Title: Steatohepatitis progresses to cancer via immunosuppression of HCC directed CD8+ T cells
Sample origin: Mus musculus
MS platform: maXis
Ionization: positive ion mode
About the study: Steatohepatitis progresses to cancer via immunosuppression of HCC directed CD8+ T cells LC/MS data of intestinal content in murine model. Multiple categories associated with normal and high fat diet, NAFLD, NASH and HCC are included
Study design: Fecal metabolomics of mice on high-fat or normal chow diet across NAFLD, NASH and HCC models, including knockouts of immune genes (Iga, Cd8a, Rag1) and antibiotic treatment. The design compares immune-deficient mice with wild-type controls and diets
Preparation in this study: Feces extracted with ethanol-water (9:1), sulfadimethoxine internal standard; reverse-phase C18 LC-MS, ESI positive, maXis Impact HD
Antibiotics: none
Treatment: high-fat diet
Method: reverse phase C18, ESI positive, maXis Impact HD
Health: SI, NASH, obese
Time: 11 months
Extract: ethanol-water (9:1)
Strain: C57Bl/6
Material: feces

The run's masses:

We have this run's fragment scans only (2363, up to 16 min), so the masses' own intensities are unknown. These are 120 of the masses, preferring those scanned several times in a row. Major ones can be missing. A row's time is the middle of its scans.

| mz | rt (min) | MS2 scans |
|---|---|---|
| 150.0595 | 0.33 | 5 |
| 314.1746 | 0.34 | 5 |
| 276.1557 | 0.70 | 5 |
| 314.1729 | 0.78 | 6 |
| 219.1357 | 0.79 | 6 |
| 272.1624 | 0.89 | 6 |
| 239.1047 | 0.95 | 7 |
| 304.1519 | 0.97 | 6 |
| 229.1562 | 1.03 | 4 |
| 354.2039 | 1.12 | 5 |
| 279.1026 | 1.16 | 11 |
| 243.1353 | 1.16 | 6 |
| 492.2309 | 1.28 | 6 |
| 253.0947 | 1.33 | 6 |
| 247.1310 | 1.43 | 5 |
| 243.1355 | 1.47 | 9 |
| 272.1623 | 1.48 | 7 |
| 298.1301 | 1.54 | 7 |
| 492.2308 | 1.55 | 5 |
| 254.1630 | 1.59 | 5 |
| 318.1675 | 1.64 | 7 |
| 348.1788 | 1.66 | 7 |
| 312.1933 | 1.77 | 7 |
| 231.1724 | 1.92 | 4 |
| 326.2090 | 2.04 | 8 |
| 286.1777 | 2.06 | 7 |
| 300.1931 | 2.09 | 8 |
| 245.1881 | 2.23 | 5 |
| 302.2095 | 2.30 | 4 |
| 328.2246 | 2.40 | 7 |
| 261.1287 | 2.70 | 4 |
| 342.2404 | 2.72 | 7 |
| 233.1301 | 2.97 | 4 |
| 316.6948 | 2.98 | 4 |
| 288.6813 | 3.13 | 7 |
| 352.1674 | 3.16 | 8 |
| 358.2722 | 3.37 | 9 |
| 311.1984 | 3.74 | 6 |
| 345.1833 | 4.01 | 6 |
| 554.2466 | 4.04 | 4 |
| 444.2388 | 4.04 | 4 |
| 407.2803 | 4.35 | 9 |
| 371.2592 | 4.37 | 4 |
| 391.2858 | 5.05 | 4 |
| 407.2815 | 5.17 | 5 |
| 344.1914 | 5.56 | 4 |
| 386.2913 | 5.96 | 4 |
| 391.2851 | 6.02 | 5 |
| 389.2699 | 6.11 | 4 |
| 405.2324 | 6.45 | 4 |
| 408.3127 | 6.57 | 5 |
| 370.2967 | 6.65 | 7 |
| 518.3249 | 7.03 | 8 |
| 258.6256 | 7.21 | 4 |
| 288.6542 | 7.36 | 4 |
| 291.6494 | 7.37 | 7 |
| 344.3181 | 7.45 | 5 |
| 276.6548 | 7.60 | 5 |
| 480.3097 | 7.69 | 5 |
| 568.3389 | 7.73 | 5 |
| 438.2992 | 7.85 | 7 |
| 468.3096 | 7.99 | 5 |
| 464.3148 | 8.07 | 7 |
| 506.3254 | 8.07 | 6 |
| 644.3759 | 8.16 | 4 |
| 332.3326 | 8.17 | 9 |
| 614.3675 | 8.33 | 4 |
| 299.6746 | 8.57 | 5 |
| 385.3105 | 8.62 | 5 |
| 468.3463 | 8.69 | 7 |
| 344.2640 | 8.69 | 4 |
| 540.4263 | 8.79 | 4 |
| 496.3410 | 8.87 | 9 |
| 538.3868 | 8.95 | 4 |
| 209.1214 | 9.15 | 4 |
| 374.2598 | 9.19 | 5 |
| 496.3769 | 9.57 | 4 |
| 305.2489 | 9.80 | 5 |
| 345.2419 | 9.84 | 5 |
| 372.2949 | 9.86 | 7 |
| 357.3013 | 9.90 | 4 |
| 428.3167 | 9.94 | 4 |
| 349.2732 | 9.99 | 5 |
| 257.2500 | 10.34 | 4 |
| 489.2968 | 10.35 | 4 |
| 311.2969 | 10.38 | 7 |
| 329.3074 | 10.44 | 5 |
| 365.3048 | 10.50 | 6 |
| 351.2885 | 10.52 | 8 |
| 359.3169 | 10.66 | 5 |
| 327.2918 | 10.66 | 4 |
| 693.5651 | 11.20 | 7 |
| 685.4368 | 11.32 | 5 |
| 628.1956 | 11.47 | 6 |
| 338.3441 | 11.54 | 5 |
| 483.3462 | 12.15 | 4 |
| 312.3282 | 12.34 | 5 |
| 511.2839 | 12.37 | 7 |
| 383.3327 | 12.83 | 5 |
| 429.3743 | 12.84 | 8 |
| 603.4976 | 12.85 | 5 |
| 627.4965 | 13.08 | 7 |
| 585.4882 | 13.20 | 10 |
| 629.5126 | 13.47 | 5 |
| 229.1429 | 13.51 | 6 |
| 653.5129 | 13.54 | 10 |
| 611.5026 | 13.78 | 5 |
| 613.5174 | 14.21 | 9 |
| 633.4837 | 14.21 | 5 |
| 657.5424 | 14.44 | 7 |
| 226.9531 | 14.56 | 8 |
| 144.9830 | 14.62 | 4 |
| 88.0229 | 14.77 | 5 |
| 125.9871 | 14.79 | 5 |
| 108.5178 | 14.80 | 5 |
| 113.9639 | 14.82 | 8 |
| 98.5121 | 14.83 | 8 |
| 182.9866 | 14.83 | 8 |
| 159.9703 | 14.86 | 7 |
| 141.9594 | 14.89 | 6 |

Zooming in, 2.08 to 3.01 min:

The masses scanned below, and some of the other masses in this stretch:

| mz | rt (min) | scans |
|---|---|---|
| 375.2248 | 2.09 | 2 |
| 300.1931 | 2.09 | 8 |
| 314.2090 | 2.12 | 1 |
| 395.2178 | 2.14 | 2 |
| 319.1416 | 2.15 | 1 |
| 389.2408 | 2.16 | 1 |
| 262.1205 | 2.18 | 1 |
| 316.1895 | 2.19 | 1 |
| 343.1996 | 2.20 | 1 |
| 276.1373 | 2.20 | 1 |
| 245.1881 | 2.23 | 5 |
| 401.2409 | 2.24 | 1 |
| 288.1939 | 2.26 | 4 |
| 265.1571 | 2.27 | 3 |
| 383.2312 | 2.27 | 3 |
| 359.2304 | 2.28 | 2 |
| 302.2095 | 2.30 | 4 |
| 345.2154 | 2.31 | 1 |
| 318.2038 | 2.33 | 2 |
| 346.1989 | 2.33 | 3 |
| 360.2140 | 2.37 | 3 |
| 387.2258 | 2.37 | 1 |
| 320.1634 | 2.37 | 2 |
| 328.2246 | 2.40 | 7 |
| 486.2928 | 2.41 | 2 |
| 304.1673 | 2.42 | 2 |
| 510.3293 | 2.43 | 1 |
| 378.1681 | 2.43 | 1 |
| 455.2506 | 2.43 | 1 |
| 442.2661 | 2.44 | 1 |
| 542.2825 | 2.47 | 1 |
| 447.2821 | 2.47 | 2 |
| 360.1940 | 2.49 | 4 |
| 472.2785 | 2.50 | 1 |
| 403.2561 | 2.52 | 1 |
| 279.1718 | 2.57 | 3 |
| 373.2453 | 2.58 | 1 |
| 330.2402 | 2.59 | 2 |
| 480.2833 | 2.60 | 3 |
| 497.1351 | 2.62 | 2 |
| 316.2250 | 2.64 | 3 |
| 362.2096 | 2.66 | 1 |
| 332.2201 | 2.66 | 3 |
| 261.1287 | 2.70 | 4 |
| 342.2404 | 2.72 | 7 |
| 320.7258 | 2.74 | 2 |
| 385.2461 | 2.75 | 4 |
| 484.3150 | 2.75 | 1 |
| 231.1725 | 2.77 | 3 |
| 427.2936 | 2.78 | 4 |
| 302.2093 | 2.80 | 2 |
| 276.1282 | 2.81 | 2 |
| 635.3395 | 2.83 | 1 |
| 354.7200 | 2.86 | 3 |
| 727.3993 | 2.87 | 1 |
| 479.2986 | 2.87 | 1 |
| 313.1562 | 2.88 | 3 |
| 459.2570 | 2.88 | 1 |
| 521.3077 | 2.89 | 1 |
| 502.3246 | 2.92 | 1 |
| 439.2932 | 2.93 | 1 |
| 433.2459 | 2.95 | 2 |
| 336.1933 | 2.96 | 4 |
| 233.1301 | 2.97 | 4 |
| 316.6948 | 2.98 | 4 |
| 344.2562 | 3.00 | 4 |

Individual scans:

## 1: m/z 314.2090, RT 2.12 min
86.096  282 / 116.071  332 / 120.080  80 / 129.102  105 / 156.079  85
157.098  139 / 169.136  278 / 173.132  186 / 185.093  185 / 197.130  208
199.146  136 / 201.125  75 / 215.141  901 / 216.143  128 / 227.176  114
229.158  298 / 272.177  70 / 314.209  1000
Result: Ion C15H28N3O4+, likely [M+H]+ of C15H27N3O4; structure open. A better scan would help confirm this. Estimated probability 0.88.
Peak assignments: 86.096 C5H12N+; 116.071 C5H10NO2+; 120.080 C8H10N+; 129.102 C6H13N2O+; 157.098 C7H13N2O2+; 173.132 C13H17+; 185.093 C8H13N2O3+; 197.130 C10H17N2O2+; 199.146 C10H19N2O2+; 201.125 C9H17N2O3+; 215.141 C10H19N2O3+ (C5H9NO lost); 227.176 C12H23N2O2+ (C3H5NO2 lost); 314.209 precursor

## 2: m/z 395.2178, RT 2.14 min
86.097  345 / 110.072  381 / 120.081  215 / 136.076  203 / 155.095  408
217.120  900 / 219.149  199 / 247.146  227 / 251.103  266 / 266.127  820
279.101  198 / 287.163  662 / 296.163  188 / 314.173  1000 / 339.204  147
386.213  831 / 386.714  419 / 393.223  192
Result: Fragments with one fitting formula: 86.097 C5H12N+. No confident formula. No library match.

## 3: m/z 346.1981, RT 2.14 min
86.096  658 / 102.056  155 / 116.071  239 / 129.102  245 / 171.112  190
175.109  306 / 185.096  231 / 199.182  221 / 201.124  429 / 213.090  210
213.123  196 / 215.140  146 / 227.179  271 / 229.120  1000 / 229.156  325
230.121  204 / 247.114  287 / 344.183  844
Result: Ion C15H28N3O6+, likely [M+H]+ of C15H27N3O6; structure open. Estimated probability 0.89.
Peak assignments: 86.096 C5H12N+; 102.056 C4H8NO2+; 116.071 C5H10NO2+; 129.102 C6H13N2O+; 171.112 C8H15N2O2+; 175.109 C7H15N2O3+; 185.096 C13H13O+; 199.182 C11H23N2O+; 201.124 C9H17N2O3+; 213.123 C10H17N2O3+; 215.140 C10H19N2O3+; 227.179 C12H23N2O2+; 229.120 C10H17N2O4+; 229.156 C11H21N2O3+

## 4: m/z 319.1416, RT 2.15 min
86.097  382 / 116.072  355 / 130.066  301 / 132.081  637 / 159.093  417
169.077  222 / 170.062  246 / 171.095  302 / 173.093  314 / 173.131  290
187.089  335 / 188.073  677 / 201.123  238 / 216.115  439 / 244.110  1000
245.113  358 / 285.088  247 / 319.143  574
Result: Ion formula probably C15H19N4O4+. Estimated probability 0.51.
Peak assignments: 86.097 C5H12N+; 116.072 C5H10NO2+; 130.066 C9H8N+; 132.081 C9H10N+; 159.093 C10H11N2+; 169.077 C11H9N2+; 170.062 C11H8NO+; 173.093 C7H13N2O3+; 187.089 C11H11N2O+; 188.073 C11H10NO2+; 216.115 C12H14N3O+; 244.110 C13H14N3O2+ (C2H5NO2 lost); 319.143 precursor
Ranked candidates for C15H18N4O4 [M+H]+: NCC(=O)NC(Cc1c[nH]c2ccccc12)C(=O)NCC(=O)O (0.32); NC(Cc1c[nH]c2ccccc12)C(=O)NCC(=O)NCC(=O)O (0.03); not listed (0.65)

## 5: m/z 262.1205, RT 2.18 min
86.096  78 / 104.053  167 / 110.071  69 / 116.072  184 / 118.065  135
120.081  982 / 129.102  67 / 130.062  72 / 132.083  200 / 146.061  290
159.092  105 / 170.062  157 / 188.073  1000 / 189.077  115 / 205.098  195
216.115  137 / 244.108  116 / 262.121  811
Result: [M+H]+ of C13H15N3O3; a weak lead is Glycyl-tryptophan, NCC(=O)NC(Cc1c[nH]c2ccccc12)C(=O)O or something close to it. Estimated probability 0.65. Class: Carboxylic acids and derivatives. A better scan would help confirm this.
Peak assignments: 86.096 C5H12N+; 110.071 C5H8N3+; 116.072 C5H10NO2+; 118.065 C8H8N+; 120.081 C8H10N+; 130.062 C4H8N3O2+; 132.083 C9H10N+; 146.061 C9H8NO+; 159.092 C10H11N2+; 170.062 C11H8NO+ (C2H8N2O2 lost); 188.073 C11H10NO2+ (C2H6N2O lost); 205.098 C11H13N2O2+ (C2H3NO lost); 216.115 C12H14N3O+ (CH2O2 lost); 244.108 C13H14N3O2+ (H2O lost); 262.121 precursor

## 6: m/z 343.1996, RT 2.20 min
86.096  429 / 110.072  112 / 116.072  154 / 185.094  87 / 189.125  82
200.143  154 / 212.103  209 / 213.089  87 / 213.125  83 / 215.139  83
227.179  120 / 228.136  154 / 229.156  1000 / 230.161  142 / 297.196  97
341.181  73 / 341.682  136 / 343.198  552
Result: Ion C15H27N4O5+, likely [M+H]+ of C15H26N4O5; structure open. Estimated probability 0.96.
Peak assignments: 86.096 C5H12N+; 110.072 C5H8N3+; 116.072 C5H10NO2+; 185.094 C8H13N2O3+; 189.125 C8H17N2O3+; 200.143 C14H18N+; 212.103 C9H14N3O3+; 213.089 C9H13N2O4+; 213.125 C10H17N2O3+; 215.139 C10H19N2O3+; 227.179 C12H23N2O2+; 228.136 C10H18N3O3+; 229.156 C11H21N2O3+; 297.196 C14H25N4O3+ (CH2O2 lost); 343.198 precursor

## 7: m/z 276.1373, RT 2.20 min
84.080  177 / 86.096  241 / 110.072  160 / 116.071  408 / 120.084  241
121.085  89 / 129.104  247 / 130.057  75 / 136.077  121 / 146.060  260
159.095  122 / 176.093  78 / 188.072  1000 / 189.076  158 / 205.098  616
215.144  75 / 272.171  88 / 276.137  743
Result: [M+H]+ of C14H17N3O3; a weak lead is Alanyl-tryptophan, CC(N)C(=O)NC(Cc1c[nH]c2ccccc12)C(=O)O or something close to it. Estimated probability 0.55. Class: Carboxylic acids and derivatives.
Peak assignments: 84.080 C5H10N+; 86.096 C5H12N+; 110.072 C5H8N3+; 116.071 C5H10NO2+; 129.104 C6H13N2O+; 136.077 C8H10NO+; 146.060 C9H8NO+; 188.072 C11H10NO2+ (C3H8N2O lost); 205.098 C11H13N2O2+ (C3H5NO lost); 276.137 precursor

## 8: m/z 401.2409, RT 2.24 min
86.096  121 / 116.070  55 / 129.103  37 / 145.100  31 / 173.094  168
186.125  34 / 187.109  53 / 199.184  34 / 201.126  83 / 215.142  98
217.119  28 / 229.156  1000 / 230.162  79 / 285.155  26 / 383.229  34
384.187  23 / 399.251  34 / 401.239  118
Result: Ion C18H33N4O6+, likely [M+H]+ of C18H32N4O6; structure open. A better scan would help confirm this. Estimated probability 0.85.
Peak assignments: 86.096 C5H12N+; 173.094 C7H13N2O3+; 187.109 C8H15N2O3+; 229.156 C11H21N2O3+; 401.239 precursor
Ranked candidates for C18H32N4O6 [M+H]+: CCC(C)C(NC(=O)C1CCCN1C(=O)C(C)NC(=O)C(N)C(C)O)C(=O)O (in silico) (0.06); CCC(C)C(NC(=O)C1CCCN1C(=O)C(NC(=O)C(C)N)C(C)O)C(=O)O (in silico) (0.05); not listed (0.89)

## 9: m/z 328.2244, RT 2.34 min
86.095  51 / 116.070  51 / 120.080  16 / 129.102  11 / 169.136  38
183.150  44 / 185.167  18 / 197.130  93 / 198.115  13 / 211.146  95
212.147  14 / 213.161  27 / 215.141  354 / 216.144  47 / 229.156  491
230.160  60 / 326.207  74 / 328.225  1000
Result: Ion C16H30N3O4+, likely [M+H]+ of C16H29N3O4; structure open. Estimated probability 0.99.
Peak assignments: 86.095 C5H12N+; 116.070 C5H10NO2+; 169.136 C9H17N2O+; 183.150 C10H19N2O+; 197.130 C10H17N2O2+; 211.146 C11H19N2O2+; 213.161 C11H21N2O2+; 215.141 C10H19N2O3+; 229.156 C11H21N2O3+ (C5H9NO lost); 328.225 precursor
Ranked candidates for C16H29N3O4 [M+H]+: CCC(C)C(NC(=O)C1CCCN1C(=O)C(N)C(C)C)C(=O)O (0.24); Diprotin B, CC(C)CC(NC(=O)C1CCCN1C(=O)C(N)C(C)C)C(=O)O (0.17); Ile-Pro-Val, CCC(C)C(N)C(=O)N1CCCC1C(=O)NC(C(=O)O)C(C)C (0.07); not listed (0.52)

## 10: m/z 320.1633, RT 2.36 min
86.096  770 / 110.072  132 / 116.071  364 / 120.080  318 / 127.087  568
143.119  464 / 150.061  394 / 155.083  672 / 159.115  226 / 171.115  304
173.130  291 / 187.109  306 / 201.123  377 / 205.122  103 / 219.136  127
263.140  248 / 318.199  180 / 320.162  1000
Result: Ion formula probably C16H22N3O4+. Estimated probability 0.63.
Peak assignments: 86.096 C5H12N+; 110.072 C5H8N3+; 116.071 C5H10NO2+; 120.080 C8H10N+; 127.087 C6H11N2O+; 143.119 C7H15N2O+; 155.083 C7H11N2O2+; 159.115 C7H15N2O2+; 171.115 C8H15N2O2+; 173.130 C8H17N2O2+; 187.109 C8H15N2O3+; 201.123 C9H17N2O3+; 263.140 C14H19N2O3+ (C2H3NO lost); 320.162 precursor

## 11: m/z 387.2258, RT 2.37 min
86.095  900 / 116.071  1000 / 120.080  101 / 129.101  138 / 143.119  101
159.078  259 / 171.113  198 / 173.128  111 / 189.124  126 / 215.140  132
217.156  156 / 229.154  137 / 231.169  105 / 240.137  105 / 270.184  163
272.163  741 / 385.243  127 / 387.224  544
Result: Ion C17H31N4O6+, likely [M+H]+ of C17H30N4O6; structure open. Estimated probability 0.91.
Peak assignments: 86.095 C5H12N+; 116.071 C5H10NO2+; 120.080 C8H10N+; 129.101 C6H13N2O+; 143.119 C7H15N2O+; 159.078 C6H11N2O3+; 171.113 C8H15N2O2+; 173.128 C8H17N2O2+; 189.124 C8H17N2O3+; 215.140 C10H19N2O3+; 217.156 C10H21N2O3+; 229.154 C11H21N2O3+; 231.169 C11H23N2O3+; 270.184 C13H24N3O3+; 272.163 C12H22N3O4+; 387.224 precursor

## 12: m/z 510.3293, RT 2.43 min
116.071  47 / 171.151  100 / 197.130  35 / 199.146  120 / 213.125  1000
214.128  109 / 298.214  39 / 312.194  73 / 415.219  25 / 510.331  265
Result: [M+H]+ of C25H43N5O6; probably CC(C)C(N)C(=O)NC(C(=O)NC(C(=O)N1CCCC1C(=O)N1CCCC1C(=O)O)C(C)C)C(C)C or a near isomer. Estimated probability 0.78. Class: Polypeptides.
Peak assignments: 116.071 C5H10NO2+; 171.151 C9H19N2O+; 199.146 C10H19N2O2+; 213.125 C10H17N2O3+; 312.194 C15H26N3O4+; 510.331 precursor

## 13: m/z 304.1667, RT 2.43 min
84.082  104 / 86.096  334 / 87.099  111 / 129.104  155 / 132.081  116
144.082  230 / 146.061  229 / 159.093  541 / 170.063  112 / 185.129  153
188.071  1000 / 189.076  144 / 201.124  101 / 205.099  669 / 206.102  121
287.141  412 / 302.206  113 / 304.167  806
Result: [M+H]+ of C16H21N3O3; a weak lead is Val-trp, CC(C)C(N)C(=O)NC(Cc1c[nH]c2ccccc12)C(=O)O or something close to it. Estimated probability 0.58. Class: Carboxylic acids and derivatives.
Peak assignments: 84.082 C5H10N+; 86.096 C5H12N+; 129.104 C6H13N2O+; 132.081 C9H10N+; 144.082 C10H10N+; 146.061 C9H8NO+; 159.093 C10H11N2+; 185.129 C9H17N2O2+; 188.071 C11H10NO2+; 201.124 C9H17N2O3+; 205.099 C11H13N2O2+ (C5H9NO lost); 287.141 C16H19N2O3+ (NH3 lost); 304.167 precursor

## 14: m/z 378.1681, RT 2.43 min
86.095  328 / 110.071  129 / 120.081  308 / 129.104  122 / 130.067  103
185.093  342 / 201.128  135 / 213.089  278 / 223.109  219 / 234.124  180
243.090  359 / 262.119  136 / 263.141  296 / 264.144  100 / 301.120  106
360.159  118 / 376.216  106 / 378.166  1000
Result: Neutral losses: H2O to 360.159. Fragments with one fitting formula: 86.095 C5H12N+. Tentative formulas, best first: C18H24N3O6+ 0.48. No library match.

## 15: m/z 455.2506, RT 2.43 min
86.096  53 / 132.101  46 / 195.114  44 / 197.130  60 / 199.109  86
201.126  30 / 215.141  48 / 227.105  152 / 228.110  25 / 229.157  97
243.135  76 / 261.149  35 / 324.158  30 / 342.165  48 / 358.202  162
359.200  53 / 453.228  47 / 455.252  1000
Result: Fragments with one fitting formula: 86.096 C5H12N+. No confident formula. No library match.

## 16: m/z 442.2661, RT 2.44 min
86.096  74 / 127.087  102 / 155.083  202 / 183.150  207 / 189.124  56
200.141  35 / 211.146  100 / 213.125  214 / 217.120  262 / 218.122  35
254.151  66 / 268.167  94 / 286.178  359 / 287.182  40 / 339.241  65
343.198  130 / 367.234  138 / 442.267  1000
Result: Ion formula probably C20H36N5O6+. Estimated probability 0.53.
Peak assignments: 86.096 C5H12N+; 127.087 C6H11N2O+; 155.083 C7H11N2O2+; 183.150 C10H19N2O+; 189.124 C8H17N2O3+; 200.141 C9H18N3O2+; 211.146 C11H19N2O2+; 213.125 C10H17N2O3+; 217.120 C9H17N2O4+; 254.151 C12H20N3O3+; 286.178 C13H24N3O4+; 339.241 C17H31N4O3+; 343.198 C15H27N4O5+ (C5H9NO lost); 367.234 C18H31N4O4+ (C2H5NO2 lost); 442.267 precursor

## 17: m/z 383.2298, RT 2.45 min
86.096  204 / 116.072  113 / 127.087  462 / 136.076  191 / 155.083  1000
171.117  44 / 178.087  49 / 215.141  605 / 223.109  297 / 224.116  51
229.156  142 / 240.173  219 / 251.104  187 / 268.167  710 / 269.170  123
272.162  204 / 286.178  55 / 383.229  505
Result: Ion C18H31N4O5+, likely [M+H]+ of C18H30N4O5; structure open. Estimated probability 0.92. Class: Polypeptides.
Peak assignments: 86.096 C5H12N+; 116.072 C5H10NO2+; 127.087 C6H11N2O+; 136.076 C8H10NO+; 155.083 C7H11N2O2+; 171.117 C13H15+; 178.087 C10H12NO2+; 215.141 C10H19N2O3+; 223.109 C11H15N2O3+; 229.156 C11H21N2O3+; 251.104 C12H15N2O4+; 268.167 C13H22N3O3+; 272.162 C12H22N3O4+; 286.178 C13H24N3O4+ (C5H7NO lost); 383.229 precursor
Ranked candidates for C18H30N4O5 [M+H]+: CCC(C)C(NC(=O)C1CCCN1C(=O)CN)C(=O)N1CCCC1C(=O)O (0.21); CC(C)CC(NC(=O)C1CCCN1C(=O)CN)C(=O)N1CCCC1C(=O)O (in silico) (0.08); not listed (0.71)

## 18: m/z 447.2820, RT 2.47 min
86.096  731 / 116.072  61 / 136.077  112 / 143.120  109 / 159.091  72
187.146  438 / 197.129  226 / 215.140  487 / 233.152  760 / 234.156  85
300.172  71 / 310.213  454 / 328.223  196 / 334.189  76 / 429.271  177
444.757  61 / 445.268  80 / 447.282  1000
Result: Ion C20H39N4O7+, likely [M+H]+ of C20H38N4O7; structure open. Estimated probability 0.92.
Peak assignments: 86.096 C5H12N+; 116.072 C5H10NO2+; 136.077 C8H10NO+; 159.091 C10H11N2+; 187.146 C9H19N2O2+; 197.129 C10H17N2O2+; 215.140 C10H19N2O3+; 233.152 C10H21N2O4+; 300.172 C17H22N3O2+; 310.213 C16H28N3O3+; 328.223 C16H30N3O4+; 334.189 C15H28NO7+; 429.271 C20H37N4O6+ (H2O lost); 447.282 precursor

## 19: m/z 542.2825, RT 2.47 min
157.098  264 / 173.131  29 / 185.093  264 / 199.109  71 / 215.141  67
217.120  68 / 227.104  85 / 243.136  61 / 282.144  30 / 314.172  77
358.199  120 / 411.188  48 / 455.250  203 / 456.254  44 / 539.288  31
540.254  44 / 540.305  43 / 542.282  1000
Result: Ion C24H40N5O9+, likely [M+H]+ of C24H39N5O9; structure open. Estimated probability 0.94. Class: Polypeptides.
Peak assignments: 157.098 C7H13N2O2+; 173.131 C8H17N2O2+; 185.093 C8H13N2O3+; 199.109 C9H15N2O3+; 217.120 C9H17N2O4+; 227.104 C10H15N2O4+; 455.250 C21H35N4O7+ (C3H5NO2 lost); 542.282 precursor
Ranked candidates for C24H39N5O9 [M+H]+: CC(C)CC(NC(=O)C(CCC(=O)O)NC(=O)C1CCCN1C(=O)C1CCCN1C(=O)C(N)CO)C(=O)O (in silico) (0.12); CCC(C)C(NC(=O)C(CCC(=O)O)NC(=O)C1CCCN1C(=O)C1CCCN1C(=O)C(N)CO)C(=O)O (in silico) (0.08); not listed (0.80)

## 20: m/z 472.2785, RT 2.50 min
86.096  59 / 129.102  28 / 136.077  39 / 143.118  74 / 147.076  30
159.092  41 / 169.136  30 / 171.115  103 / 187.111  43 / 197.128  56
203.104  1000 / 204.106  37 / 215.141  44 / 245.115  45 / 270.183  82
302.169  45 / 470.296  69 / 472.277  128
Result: Ion formula probably C21H38N5O7+. Another ion of the same compound would help confirm this. Estimated probability 0.68.
Peak assignments: 86.096 C5H12N+; 143.118 C7H15N2O+; 159.092 C10H11N2+; 171.115 C8H15N2O2+; 187.111 C13H15O+; 197.128 C10H17N2O2+; 203.104 C8H15N2O4+; 270.183 C13H24N3O3+; 472.277 precursor

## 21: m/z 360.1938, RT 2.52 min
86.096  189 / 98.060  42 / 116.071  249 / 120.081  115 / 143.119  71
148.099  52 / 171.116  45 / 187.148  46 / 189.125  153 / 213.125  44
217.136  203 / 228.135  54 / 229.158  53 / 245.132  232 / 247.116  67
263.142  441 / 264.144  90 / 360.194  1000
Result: Ion C19H26N3O4+, likely [M+H]+ of C19H25N3O4; structure open. Estimated probability 0.90. Class: Polypeptides.
Peak assignments: 86.096 C5H12N+; 98.060 C5H8NO+; 116.071 C5H10NO2+; 120.081 C8H10N+; 143.119 C7H15N2O+; 148.099 C6H14NO3+; 171.116 C13H15+; 187.148 C14H19+; 189.125 C8H17N2O3+; 213.125 C10H17N2O3+; 217.136 C13H17N2O+; 228.135 C10H18N3O3+; 245.132 C14H17N2O2+; 360.194 precursor
Ranked candidates for C19H25N3O4 [M+H]+: Pro-Phe-Pro, O=C(NC(Cc1ccccc1)C(=O)N1CCCC1C(=O)O)C1CCCN1 (0.45); not listed (0.55)

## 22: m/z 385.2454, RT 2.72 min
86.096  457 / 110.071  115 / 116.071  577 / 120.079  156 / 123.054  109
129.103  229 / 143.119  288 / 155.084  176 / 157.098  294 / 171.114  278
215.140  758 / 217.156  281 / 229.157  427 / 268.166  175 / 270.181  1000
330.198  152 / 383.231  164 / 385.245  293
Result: Ion C18H33N4O5+, likely [M+H]+ of C18H32N4O5; structure open. Estimated probability 0.93.
Peak assignments: 86.096 C5H12N+; 110.071 C5H8N3+; 116.071 C5H10NO2+; 123.054 C6H7N2O+; 129.103 C6H13N2O+; 143.119 C7H15N2O+; 157.098 C7H13N2O2+; 171.114 C8H15N2O2+; 215.140 C10H19N2O3+; 217.156 C10H21N2O3+; 229.157 C11H21N2O3+; 268.166 C13H22N3O3+; 270.181 C13H24N3O3+; 385.245 precursor

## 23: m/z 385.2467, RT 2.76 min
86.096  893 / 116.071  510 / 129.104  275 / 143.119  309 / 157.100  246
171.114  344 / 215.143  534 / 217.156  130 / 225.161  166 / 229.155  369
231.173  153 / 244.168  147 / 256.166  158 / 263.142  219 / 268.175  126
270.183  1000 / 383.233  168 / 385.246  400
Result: Ion C18H33N4O5+, likely [M+H]+ of C18H32N4O5; structure open. Estimated probability 0.91.
Peak assignments: 86.096 C5H12N+; 116.071 C5H10NO2+; 129.104 C6H13N2O+; 143.119 C7H15N2O+; 157.100 C7H13N2O2+; 171.114 C8H15N2O2+; 215.143 C15H19O+; 217.156 C10H21N2O3+; 225.161 C12H21N2O2+; 229.155 C11H21N2O3+; 256.166 C12H22N3O3+; 270.183 C13H24N3O3+; 385.246 precursor

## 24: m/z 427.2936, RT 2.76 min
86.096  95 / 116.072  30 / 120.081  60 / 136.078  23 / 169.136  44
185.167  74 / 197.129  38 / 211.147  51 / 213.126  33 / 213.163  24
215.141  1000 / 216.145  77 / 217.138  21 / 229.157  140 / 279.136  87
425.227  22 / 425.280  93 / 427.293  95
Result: Ion C21H39N4O5+, likely [M+H]+ of C21H38N4O5; structure open. Estimated probability 0.95. Class: Polypeptides.
Peak assignments: 86.096 C5H12N+; 120.081 C8H10N+; 169.136 C9H17N2O+; 185.167 C10H21N2O+; 427.293 precursor

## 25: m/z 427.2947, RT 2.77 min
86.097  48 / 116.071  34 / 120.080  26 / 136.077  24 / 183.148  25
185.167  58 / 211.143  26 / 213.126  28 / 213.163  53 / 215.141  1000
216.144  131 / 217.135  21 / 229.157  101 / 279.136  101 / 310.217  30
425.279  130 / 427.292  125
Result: Ion C21H39N4O5+, likely [M+H]+ of C21H38N4O5; structure open. Estimated probability 0.98. Class: Polypeptides.
Peak assignments: 86.097 C5H12N+; 185.167 C10H21N2O+; 215.141 C10H19N2O3+; 427.292 precursor
Ranked candidates for C21H38N4O5 [M+H]+: CC(C)CC(NC(=O)C(N)C(C)C)C(=O)N1CCCC1C(=O)NC(C(=O)O)C(C)C (0.08); CCC(C)C(NC(=O)C(N)C(C)C)C(=O)N1CCCC1C(=O)NC(C(=O)O)C(C)C (in silico) (0.05); CC(C)CC(N)C(=O)NC(C(=O)N1CCCC1C(=O)NC(C(=O)O)C(C)C)C(C)C (in silico) (0.04); CCC(C)C(N)C(=O)NC(C(=O)N1CCCC1C(=O)NC(C(=O)O)C(C)C)C(C)C (in silico) (0.03); not listed (0.80)

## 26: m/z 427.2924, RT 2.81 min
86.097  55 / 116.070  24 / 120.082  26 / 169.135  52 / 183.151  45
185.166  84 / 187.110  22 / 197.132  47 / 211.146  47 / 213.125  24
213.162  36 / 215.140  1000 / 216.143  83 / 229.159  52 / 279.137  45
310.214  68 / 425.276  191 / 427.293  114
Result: Ion C21H39N4O5+, likely [M+H]+ of C21H38N4O5; structure open. Estimated probability 0.98. Class: Polypeptides.
Peak assignments: 86.097 C5H12N+; 169.135 C9H17N2O+; 183.151 C10H19N2O+; 185.166 C10H21N2O+; 197.132 C15H17+; 211.146 C11H19N2O2+; 215.140 C10H19N2O3+; 229.159 C16H21O+; 310.214 C16H28N3O3+; 427.293 precursor
Ranked candidates for C21H38N4O5 [M+H]+: CC(C)CC(NC(=O)C(N)C(C)C)C(=O)N1CCCC1C(=O)NC(C(=O)O)C(C)C (0.08); CCC(C)C(NC(=O)C(N)C(C)C)C(=O)N1CCCC1C(=O)NC(C(=O)O)C(C)C (in silico) (0.05); CC(C)CC(N)C(=O)NC(C(=O)N1CCCC1C(=O)NC(C(=O)O)C(C)C)C(C)C (in silico) (0.04); CCC(C)C(N)C(=O)NC(C(=O)N1CCCC1C(=O)NC(C(=O)O)C(C)C)C(C)C (in silico) (0.03); not listed (0.80)

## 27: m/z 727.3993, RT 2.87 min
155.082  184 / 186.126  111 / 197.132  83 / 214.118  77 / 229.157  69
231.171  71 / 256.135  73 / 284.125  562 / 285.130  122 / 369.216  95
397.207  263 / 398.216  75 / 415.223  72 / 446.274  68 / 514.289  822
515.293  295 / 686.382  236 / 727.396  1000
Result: Ion formula probably C32H55N8O11+. Estimated probability 0.88.
Peak assignments: 155.082 C7H11N2O2+; 197.132 C15H17+; 214.118 C9H16N3O3+; 231.171 C11H23N2O3+; 686.382 C30H52N7O11+ (C2H3N lost); 727.396 precursor

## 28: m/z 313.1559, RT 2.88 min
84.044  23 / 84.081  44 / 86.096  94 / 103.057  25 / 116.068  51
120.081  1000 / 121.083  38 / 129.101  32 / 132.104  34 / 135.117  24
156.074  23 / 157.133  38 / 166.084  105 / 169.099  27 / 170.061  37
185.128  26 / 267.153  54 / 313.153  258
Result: Phe-Phe, NC(Cc1ccccc1)C(=O)NC(Cc1ccccc1)C(=O)O or a close isomer (C18H20N2O3, [M+H]+). Estimated probability 0.91. Class: Carboxylic acids and derivatives.
Peak assignments: 84.081 C5H10N+; 86.096 C5H12N+; 120.081 C8H10N+; 313.153 precursor

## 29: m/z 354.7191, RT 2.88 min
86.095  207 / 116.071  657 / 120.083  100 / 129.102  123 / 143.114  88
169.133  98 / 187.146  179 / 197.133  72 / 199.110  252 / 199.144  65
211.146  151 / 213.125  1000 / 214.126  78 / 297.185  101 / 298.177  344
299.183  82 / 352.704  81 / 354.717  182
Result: Fragments with one fitting formula: 116.071 C5H10NO2+, 86.095 C5H12N+. No confident formula. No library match.

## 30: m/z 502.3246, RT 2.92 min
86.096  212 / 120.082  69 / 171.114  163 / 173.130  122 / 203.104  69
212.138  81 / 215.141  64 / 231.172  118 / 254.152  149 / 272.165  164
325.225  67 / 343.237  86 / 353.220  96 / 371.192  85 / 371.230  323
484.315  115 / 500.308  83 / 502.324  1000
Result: Ion formula probably C23H44N5O7+. Estimated probability 0.80.
Peak assignments: 86.096 C5H12N+; 120.082 C8H10N+; 171.114 C8H15N2O2+; 173.130 C8H17N2O2+; 203.104 C8H15N2O4+; 231.172 C11H23N2O3+; 254.152 C12H20N3O3+; 272.165 C17H22NO2+; 371.192 C16H27N4O6+; 484.315 C23H42N5O6+ (H2O lost); 502.324 precursor
Ranked candidates for C23H43N5O7 [M+H]+: CCC(C)C(N)C(=O)NCC(=O)NC(CO)C(=O)NC(C(=O)NC(C(=O)O)C(C)CC)C(C)CC (0.10); CCC(C)C(NC(=O)C(CC(C)C)NC(=O)C(N)CO)C(=O)NCC(=O)NC(CC(C)C)C(=O)O (0.04); CCC(C)C(N)C(=O)NCC(=O)NC(C(=O)NC(C(=O)NC(C(=O)O)C(C)CC)C(C)C)C(C)O (in silico) (0.04); not listed (0.82)

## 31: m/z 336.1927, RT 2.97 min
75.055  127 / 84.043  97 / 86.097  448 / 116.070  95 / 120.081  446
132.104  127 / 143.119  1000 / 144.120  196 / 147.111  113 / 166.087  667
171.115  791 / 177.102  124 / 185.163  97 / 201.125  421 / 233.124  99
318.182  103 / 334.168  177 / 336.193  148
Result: Ion C17H26N3O4+, likely [M+H]+ of C17H25N3O4; structure open. Estimated probability 0.94.
Peak assignments: 75.055 C2H7N2O+; 84.043 C4H6NO+; 86.097 C5H12N+; 116.070 C5H10NO2+; 120.081 C8H10N+; 132.104 C6H14NO2+; 143.119 C7H15N2O+; 166.087 C9H12NO2+; 171.115 C8H15N2O2+; 177.102 C10H13N2O+; 201.125 C9H17N2O3+; 318.182 C17H24N3O3+ (H2O lost); 336.193 precursor
Ranked candidates for C17H25N3O4 [M+H]+: Gly-Leu-Phe, CC(C)CC(NC(=O)CN)C(=O)NC(Cc1ccccc1)C(=O)O (0.30); Gly-Ile-Phe, CCC(C)C(NC(=O)CN)C(=O)NC(Cc1ccccc1)C(=O)O (0.07); not listed (0.63)

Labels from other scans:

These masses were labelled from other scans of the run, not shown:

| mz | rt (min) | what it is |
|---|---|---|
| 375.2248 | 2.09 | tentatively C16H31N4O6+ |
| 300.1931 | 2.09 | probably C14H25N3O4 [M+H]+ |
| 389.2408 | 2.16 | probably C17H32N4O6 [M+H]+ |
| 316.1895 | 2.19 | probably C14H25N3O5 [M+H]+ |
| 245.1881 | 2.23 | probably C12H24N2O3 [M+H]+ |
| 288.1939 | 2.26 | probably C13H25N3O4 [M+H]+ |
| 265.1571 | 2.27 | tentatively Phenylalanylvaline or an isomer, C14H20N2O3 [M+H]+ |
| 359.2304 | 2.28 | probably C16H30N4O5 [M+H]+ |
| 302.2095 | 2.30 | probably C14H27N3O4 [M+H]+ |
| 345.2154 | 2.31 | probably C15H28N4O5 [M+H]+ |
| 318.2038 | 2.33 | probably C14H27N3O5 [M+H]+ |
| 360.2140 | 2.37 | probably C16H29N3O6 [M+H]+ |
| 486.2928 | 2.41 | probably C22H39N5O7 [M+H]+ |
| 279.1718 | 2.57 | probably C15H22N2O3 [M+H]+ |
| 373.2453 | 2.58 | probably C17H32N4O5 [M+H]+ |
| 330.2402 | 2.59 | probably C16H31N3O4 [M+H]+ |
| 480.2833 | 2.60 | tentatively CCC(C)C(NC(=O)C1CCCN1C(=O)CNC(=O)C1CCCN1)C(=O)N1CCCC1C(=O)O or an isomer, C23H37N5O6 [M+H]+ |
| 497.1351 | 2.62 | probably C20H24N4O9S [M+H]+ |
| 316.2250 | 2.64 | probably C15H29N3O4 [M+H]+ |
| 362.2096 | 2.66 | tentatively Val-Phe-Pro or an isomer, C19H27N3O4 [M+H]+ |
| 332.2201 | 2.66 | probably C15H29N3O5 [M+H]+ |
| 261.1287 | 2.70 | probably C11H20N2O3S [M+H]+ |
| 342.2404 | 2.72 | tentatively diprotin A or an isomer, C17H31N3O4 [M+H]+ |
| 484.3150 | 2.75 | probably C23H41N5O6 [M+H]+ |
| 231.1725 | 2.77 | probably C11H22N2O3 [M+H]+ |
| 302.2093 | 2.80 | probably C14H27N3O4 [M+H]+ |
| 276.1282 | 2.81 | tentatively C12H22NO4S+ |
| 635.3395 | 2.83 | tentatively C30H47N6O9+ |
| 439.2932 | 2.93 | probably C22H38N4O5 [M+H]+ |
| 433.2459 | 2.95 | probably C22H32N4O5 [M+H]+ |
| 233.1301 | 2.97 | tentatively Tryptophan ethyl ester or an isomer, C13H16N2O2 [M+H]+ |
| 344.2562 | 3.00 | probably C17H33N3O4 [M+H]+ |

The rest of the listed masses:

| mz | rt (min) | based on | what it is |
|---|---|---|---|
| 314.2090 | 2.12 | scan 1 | probably C15H27N3O4 [M+H]+ |
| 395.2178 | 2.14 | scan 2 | unknown |
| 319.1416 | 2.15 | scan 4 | tentatively C15H19N4O4+ |
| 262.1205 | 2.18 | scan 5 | tentatively Glycyl-tryptophan or an isomer, C13H15N3O3 [M+H]+ |
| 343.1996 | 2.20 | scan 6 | probably C15H26N4O5 [M+H]+ |
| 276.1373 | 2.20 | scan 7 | tentatively Alanyl-tryptophan or an isomer, C14H17N3O3 [M+H]+ |
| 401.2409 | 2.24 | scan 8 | probably C18H32N4O6 [M+H]+ |
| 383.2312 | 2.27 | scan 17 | probably C18H30N4O5 [M+H]+ |
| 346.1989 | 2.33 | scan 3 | probably C15H27N3O6 [M+H]+ |
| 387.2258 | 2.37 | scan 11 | probably C17H30N4O6 [M+H]+ |
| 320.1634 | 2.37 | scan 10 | tentatively C16H22N3O4+ |
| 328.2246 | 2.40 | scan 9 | probably C16H29N3O4 [M+H]+ |
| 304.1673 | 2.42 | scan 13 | tentatively Val-trp or an isomer, C16H21N3O3 [M+H]+ |
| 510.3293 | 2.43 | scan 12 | likely CC(C)C(N)C(=O)NC(C(=O)NC(C(=O)N1CCCC1C(=O)N1CCCC1C(=O)O)C(C)C)C(C)C or an isomer, C25H43N5O6 [M+H]+ |
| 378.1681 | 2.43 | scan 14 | unknown |
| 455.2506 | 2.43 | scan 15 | unknown |
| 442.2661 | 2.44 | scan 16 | tentatively C20H36N5O6+ |
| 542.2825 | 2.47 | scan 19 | probably C24H39N5O9 [M+H]+ |
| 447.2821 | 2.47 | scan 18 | probably C20H38N4O7 [M+H]+ |
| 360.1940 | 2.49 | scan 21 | probably C19H25N3O4 [M+H]+ |
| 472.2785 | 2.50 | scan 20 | tentatively C21H38N5O7+ |
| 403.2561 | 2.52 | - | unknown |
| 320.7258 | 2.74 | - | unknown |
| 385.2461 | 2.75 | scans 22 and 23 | probably C18H32N4O5 [M+H]+ |
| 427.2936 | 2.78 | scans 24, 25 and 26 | probably C21H38N4O5 [M+H]+ |
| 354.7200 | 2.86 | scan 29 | unknown |
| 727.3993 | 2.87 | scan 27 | tentatively C32H55N8O11+ |
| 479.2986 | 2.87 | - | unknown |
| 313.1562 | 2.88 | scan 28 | Phe-Phe or an isomer, C18H20N2O3 [M+H]+ |
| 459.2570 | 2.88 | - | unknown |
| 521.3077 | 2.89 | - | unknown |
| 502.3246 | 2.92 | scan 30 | tentatively C23H44N5O7+ |
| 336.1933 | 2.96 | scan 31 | probably C17H25N3O4 [M+H]+ |
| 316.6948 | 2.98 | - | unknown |